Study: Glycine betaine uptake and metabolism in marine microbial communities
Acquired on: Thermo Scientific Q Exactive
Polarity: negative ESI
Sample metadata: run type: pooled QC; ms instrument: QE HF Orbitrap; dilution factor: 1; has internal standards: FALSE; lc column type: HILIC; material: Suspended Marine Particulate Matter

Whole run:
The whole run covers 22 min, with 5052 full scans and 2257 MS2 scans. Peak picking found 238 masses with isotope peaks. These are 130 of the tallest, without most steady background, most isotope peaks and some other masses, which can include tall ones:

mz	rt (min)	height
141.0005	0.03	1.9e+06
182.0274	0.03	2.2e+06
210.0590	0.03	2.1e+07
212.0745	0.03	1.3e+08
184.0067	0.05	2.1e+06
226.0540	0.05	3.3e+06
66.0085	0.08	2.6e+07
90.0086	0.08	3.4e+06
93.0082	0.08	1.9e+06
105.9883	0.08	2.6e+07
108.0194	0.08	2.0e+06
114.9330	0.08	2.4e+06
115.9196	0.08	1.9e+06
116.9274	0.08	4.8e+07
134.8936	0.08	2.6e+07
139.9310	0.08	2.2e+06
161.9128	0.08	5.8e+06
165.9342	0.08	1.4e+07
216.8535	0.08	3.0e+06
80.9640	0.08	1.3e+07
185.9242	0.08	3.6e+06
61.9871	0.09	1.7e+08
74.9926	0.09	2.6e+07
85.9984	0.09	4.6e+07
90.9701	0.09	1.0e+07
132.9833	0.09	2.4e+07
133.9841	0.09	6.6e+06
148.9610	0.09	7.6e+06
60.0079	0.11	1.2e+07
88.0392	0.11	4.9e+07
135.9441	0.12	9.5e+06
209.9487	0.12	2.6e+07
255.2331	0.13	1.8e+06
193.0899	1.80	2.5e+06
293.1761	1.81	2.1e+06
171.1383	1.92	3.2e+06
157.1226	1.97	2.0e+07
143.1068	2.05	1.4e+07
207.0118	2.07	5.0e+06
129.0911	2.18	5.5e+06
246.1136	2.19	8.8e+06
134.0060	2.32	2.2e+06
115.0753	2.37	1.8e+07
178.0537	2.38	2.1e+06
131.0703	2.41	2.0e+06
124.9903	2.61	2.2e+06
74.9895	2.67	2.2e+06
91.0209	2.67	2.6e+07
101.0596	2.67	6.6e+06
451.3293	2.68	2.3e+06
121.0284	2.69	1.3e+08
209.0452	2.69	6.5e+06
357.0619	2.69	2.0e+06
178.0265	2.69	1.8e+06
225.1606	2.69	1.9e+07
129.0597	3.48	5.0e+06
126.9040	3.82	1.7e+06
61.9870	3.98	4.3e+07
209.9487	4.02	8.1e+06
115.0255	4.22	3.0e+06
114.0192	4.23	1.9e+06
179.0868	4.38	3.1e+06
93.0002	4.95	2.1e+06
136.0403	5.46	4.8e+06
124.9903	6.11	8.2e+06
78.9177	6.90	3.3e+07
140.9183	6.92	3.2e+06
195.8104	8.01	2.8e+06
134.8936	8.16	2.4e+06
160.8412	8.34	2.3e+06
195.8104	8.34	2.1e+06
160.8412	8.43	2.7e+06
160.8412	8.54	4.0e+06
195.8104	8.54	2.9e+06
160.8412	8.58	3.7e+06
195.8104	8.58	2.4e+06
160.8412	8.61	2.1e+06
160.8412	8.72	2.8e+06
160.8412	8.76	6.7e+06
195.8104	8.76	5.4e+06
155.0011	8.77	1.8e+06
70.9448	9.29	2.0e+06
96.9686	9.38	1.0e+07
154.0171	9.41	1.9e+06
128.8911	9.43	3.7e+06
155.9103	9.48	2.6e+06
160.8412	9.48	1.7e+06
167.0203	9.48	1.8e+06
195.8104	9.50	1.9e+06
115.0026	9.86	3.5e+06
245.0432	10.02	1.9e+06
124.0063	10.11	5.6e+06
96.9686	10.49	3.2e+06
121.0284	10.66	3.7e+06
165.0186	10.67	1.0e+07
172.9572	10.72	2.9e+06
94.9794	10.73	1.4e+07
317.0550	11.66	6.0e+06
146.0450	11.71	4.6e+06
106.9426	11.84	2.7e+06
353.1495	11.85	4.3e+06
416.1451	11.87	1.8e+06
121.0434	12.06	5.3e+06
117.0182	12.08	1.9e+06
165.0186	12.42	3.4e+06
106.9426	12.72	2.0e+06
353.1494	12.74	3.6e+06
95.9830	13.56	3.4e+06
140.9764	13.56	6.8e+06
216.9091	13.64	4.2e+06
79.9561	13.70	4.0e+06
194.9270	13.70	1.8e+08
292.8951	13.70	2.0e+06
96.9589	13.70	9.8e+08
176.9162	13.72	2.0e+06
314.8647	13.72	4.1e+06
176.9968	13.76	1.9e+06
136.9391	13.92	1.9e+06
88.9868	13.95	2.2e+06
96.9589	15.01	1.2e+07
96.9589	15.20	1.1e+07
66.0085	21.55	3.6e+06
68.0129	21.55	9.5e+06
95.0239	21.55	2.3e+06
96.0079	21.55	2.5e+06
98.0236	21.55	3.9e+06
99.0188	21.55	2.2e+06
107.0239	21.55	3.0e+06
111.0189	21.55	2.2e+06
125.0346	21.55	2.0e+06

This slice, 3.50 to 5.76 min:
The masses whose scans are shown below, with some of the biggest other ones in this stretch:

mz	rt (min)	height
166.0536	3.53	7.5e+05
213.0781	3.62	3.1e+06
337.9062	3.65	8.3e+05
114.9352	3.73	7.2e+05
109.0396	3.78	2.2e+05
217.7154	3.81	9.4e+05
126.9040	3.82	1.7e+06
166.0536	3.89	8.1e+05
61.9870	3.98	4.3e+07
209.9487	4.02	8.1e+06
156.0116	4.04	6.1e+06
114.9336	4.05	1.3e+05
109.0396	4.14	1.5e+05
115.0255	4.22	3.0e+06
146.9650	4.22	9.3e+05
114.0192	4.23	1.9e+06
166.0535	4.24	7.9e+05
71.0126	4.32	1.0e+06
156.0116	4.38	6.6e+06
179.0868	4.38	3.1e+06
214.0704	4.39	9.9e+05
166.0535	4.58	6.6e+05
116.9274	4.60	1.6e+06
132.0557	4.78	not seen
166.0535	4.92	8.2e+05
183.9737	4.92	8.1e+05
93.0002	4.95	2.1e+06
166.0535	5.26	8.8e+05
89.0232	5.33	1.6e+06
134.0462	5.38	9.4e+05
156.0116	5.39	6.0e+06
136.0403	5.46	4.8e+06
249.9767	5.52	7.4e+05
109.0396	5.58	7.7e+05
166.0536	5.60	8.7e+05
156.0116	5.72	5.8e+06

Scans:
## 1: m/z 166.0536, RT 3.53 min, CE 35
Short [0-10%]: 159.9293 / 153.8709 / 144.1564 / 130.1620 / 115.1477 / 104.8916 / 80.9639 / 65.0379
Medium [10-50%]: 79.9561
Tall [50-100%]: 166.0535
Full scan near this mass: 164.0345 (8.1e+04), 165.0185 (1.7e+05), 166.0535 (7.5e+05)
Likely formula C5H13NO3S ([M-H]-, ion C5H12NO3S-). Confidence 0.73.
Candidates for C5H13NO3S [M-H]-, with the chance of each: 5-aminopentane-1-sulfonic acid, NCCCCCS(=O)(=O)O 14%; 2-(propylamino)ethanesulfonic acid, CCCNCCS(=O)(=O)O 5%; something else 81%

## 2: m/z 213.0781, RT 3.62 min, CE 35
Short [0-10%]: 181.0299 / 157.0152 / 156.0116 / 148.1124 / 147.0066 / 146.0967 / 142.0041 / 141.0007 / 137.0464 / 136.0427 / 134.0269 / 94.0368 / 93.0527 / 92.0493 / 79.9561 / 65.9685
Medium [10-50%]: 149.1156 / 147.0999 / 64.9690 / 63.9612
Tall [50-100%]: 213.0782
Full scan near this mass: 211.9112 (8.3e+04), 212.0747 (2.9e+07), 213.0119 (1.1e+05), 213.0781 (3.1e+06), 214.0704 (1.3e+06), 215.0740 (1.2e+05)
Mass differences fit C4H8 to 157.0152. No formula scored well. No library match.

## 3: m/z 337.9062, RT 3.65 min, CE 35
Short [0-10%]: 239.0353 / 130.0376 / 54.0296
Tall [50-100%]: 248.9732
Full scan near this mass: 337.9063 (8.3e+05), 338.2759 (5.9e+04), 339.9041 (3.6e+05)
Reads as inorganic or metal-containing ion. Confidence 0.65.

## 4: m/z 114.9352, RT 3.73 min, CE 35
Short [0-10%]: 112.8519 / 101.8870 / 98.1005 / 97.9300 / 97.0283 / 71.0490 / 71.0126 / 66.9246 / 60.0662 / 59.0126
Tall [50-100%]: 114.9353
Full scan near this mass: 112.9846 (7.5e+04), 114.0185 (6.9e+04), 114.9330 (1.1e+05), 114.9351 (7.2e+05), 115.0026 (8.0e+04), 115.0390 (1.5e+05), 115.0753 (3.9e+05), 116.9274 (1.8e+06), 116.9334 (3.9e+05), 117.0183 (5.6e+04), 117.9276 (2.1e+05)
No formula scored well. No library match. The spectrum may be mixed.

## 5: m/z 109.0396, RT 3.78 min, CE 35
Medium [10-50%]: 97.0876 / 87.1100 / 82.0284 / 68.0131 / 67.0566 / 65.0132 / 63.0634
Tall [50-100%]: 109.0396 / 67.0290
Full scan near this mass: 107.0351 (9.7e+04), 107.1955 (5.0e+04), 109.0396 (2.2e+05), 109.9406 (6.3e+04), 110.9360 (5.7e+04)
Mass differences fit HCN to 82.0284, C2H2O to 67.0290. No formula scored well. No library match.

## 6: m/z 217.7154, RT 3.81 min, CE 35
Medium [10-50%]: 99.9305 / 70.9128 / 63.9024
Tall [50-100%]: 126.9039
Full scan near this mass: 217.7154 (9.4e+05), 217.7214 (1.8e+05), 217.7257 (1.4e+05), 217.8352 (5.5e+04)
Reads as inorganic or metal-containing ion. Confidence 0.65.

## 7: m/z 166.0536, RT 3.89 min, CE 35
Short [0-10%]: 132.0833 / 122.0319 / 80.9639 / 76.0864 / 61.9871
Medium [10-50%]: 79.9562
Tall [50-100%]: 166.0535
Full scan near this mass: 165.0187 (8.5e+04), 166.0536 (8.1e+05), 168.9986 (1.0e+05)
Tentative formulas, best first: C5H12NO3S- 0.75. If right, neutral C5H13NO3S, [M-H]-. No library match.

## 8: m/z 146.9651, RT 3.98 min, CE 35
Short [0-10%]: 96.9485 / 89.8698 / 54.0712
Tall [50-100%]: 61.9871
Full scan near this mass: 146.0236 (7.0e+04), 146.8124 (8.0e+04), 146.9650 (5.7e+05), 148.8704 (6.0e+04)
Reads as inorganic or metal-containing ion. Confidence 0.65.

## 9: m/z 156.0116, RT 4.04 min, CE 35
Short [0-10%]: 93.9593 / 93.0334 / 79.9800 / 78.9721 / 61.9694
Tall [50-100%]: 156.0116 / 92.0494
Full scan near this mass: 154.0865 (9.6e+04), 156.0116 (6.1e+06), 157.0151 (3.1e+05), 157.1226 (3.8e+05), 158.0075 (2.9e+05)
Level 2: Benzenesulfonamide | C6H7NO2S | [M-H]- | N=S(=O)(O)c1ccccc1

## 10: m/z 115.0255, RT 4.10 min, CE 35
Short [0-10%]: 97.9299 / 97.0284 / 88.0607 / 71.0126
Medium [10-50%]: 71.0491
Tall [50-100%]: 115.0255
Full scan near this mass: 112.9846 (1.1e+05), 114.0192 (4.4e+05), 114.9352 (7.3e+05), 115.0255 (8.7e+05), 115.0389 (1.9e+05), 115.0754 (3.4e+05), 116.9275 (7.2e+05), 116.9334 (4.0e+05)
Ion formula probably C2H3N4O2-. The spectrum may be mixed.

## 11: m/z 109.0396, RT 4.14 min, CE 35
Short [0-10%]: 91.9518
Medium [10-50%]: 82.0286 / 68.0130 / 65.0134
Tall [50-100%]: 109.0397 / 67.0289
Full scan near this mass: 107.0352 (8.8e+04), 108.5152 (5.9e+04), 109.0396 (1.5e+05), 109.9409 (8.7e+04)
Mass differences fit HCN to 82.0286, C2H2O to 67.0289. No formula scored well. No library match.

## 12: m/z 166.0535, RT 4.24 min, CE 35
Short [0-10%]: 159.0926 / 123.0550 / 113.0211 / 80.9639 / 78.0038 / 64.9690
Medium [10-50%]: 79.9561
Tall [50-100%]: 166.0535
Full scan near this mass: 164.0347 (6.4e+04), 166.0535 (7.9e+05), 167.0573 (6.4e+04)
Tentative formulas, best first: C5H12NO3S- 0.81. If right, neutral C5H13NO3S, [M-H]-. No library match.

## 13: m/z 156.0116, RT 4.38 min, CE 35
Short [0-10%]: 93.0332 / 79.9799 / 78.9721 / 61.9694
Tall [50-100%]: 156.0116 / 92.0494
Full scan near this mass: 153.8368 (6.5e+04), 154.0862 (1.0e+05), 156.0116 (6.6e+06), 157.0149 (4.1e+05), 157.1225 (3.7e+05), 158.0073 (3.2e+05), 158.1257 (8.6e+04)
Formula C6H7NO2S ([M-H]-), rings plus double bonds: 4. No structure assigned.

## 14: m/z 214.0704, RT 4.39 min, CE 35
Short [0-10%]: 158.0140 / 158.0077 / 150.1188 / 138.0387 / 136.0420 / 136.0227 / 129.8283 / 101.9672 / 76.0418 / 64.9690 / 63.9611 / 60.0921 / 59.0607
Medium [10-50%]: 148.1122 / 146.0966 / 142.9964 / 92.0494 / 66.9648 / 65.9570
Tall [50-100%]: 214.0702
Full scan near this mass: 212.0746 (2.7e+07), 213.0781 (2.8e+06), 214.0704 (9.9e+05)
Mass differences fit C4H8 to 158.0077. No formula scored well. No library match.

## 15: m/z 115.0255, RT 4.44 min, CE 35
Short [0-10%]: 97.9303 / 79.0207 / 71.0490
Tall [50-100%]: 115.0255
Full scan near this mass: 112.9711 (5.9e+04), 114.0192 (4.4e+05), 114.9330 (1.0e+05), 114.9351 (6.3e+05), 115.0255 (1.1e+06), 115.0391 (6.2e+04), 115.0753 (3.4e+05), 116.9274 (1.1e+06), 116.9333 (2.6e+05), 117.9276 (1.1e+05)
Ion formula probably C2H3N4O2-. The spectrum may be mixed.

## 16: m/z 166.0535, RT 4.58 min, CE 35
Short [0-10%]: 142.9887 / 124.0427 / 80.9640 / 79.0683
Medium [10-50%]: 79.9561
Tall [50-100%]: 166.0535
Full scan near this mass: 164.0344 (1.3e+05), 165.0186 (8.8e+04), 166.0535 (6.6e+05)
Likely formula C5H13NO3S ([M-H]-, ion C5H12NO3S-). Confidence 0.89. Likely class: Organic sulfonic acids and derivatives.
Candidates for C5H13NO3S [M-H]-, with the chance of each: 5-aminopentane-1-sulfonic acid, NCCCCCS(=O)(=O)O 18%; 2-(propylamino)ethanesulfonic acid, CCCNCCS(=O)(=O)O 6%; something else 76%

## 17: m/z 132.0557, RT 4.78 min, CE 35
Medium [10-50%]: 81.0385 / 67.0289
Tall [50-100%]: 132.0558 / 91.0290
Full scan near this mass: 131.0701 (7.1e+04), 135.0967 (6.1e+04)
Ion formula probably C7H6N3-. Confidence 0.74.

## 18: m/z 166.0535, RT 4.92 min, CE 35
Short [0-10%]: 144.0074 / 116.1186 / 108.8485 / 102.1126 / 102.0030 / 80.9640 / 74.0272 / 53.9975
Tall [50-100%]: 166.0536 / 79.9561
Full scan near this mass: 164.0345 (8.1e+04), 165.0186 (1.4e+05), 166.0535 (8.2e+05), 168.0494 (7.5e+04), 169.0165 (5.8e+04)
Likely formula C5H13NO3S ([M-H]-, ion C5H12NO3S-). Confidence 0.74.
Candidates for C5H13NO3S [M-H]-, with the chance of each: 5-aminopentane-1-sulfonic acid, NCCCCCS(=O)(=O)O 18%; 2-(propylamino)ethanesulfonic acid, CCCNCCS(=O)(=O)O 5%; something else 77%

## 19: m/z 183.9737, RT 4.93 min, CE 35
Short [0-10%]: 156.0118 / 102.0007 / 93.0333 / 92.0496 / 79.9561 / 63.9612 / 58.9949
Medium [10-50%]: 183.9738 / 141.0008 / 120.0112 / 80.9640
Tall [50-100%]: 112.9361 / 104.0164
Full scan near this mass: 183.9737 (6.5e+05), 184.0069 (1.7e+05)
Mass differences fit SO3 to 104.0164. Ion formula probably C3H6NO4S2-. Confidence 0.79.
Candidates for C3H7NO4S2 [M-H]-, with the chance of each: 2-amino-1-oxo-3-sulfosulfanylpropane, NC(C=O)CSS(=O)(=O)O 16%; 1-(methylamino)-1-oxo-2-sulfosulfanylethane, CNC(=O)CSS(=O)(=O)O 5%; O=CNCCSS(=O)(=O)O (in silico) 3%; something else 76%

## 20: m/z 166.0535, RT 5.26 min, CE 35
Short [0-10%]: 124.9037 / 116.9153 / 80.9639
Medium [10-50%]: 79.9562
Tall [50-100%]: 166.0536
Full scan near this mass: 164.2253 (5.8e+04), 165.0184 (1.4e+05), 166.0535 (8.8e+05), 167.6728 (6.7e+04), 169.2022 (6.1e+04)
Likely formula C5H13NO3S ([M-H]-, ion C5H12NO3S-). Confidence 0.89.
Candidates for C5H13NO3S [M-H]-, with the chance of each: 5-aminopentane-1-sulfonic acid, NCCCCCS(=O)(=O)O 15%; 2-(propylamino)ethanesulfonic acid, CCCNCCS(=O)(=O)O 6%; something else 79%

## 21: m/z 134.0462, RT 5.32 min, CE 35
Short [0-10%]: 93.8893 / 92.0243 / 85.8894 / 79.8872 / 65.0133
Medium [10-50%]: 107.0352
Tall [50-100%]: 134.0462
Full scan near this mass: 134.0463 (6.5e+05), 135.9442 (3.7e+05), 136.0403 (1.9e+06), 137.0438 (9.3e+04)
Mass differences fit HCN to 107.0352. Ion formula probably C5H4N5-. Confidence 0.65.
Candidates for C5H5N5 [M-H]-, with the chance of each: Adenine, Nc1nc[nH]c2ncnc1-2 18%; something else 82%

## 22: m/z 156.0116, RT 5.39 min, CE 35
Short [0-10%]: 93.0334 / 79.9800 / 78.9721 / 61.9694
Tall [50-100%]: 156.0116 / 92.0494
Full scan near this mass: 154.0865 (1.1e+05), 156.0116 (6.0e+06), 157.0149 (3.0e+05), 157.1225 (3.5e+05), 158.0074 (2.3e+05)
Formula C6H7NO2S ([M-H]-), rings plus double bonds: 4. No structure assigned.

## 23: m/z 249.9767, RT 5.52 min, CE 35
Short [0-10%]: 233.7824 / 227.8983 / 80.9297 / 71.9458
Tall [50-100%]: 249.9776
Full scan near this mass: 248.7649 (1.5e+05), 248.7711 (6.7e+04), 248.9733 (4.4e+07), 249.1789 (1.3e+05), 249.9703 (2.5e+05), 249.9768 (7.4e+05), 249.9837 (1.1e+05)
Reads as inorganic or metal-containing ion. Confidence 0.65.

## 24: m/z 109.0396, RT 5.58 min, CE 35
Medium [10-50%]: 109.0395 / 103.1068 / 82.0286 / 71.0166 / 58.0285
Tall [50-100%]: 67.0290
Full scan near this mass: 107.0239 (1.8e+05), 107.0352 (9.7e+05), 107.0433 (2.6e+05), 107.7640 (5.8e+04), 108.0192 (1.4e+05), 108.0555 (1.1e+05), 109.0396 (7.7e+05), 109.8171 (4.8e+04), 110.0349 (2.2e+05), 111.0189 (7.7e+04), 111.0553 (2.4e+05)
Composition C5H5N2O-; not identified further. Confidence 1.00.

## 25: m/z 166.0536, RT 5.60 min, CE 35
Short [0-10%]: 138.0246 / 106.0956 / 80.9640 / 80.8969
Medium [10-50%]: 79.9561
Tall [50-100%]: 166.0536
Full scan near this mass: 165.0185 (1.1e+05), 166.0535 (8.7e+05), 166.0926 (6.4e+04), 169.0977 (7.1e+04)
Ion formula probably C5H12NO3S-. Confidence 0.67.
Candidates for C5H13NO3S [M-H]-, with the chance of each: 5-aminopentane-1-sulfonic acid, NCCCCCS(=O)(=O)O 14%; something else 86%

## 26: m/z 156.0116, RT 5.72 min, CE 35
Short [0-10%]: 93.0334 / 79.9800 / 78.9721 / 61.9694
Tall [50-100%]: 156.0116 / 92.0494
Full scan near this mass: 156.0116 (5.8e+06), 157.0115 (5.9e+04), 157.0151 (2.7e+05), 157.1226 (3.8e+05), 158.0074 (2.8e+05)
Formula only (level 4): C6H7NO2S, [M-H]-.

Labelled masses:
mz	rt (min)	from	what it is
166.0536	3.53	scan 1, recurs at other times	probably C5H13NO3S [M-H]- (perhaps background, or a peak's tail)
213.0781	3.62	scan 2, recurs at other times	unassigned (perhaps background, or a peak's tail)
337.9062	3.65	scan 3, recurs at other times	probably an inorganic or metal-containing ion (perhaps background, or a peak's tail)
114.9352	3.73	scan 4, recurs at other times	unassigned (perhaps background, or a peak's tail)
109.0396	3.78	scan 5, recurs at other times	unassigned (perhaps background, or a peak's tail)
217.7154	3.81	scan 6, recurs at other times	probably an inorganic or metal-containing ion (perhaps background, or a peak's tail)
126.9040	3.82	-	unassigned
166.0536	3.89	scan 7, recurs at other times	unassigned (perhaps background, or a peak's tail)
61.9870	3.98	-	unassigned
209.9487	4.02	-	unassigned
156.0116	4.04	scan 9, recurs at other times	putatively Benzenesulfonamide, C6H7NO2S [M-H]- (perhaps background, or a peak's tail)
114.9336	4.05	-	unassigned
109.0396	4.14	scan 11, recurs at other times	unassigned (perhaps background, or a peak's tail)
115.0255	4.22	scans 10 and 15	tentatively C2H3N4O2- (the spectrum may be mixed)
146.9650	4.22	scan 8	probably an inorganic or metal-containing ion
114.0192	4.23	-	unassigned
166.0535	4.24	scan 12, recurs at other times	unassigned (perhaps background, or a peak's tail)
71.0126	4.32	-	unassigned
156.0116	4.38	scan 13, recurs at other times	probably C6H7NO2S [M-H]- (perhaps background, or a peak's tail)
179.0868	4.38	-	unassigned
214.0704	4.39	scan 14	unassigned
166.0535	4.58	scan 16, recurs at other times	probably C5H13NO3S [M-H]- (perhaps background, or a peak's tail)
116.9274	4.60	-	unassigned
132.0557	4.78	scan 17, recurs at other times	tentatively C7H6N3- (not in the survey scan, so doubtful) (perhaps background, or a peak's tail)
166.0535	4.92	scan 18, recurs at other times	probably C5H13NO3S [M-H]- (perhaps background, or a peak's tail)
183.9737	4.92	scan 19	tentatively C3H6NO4S2-
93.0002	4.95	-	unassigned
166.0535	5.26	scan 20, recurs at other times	probably C5H13NO3S [M-H]- (perhaps background, or a peak's tail)
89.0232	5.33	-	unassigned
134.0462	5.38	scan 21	tentatively C5H4N5-
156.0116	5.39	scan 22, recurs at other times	probably C6H7NO2S [M-H]- (perhaps background, or a peak's tail)
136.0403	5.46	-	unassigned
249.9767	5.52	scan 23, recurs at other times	probably an inorganic or metal-containing ion (perhaps background, or a peak's tail)
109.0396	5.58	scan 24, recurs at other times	C5H5N2O- (perhaps background, or a peak's tail)
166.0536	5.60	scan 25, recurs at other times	tentatively C5H12NO3S- (perhaps background, or a peak's tail)
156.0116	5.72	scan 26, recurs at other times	probably C6H7NO2S [M-H]- (perhaps background, or a peak's tail)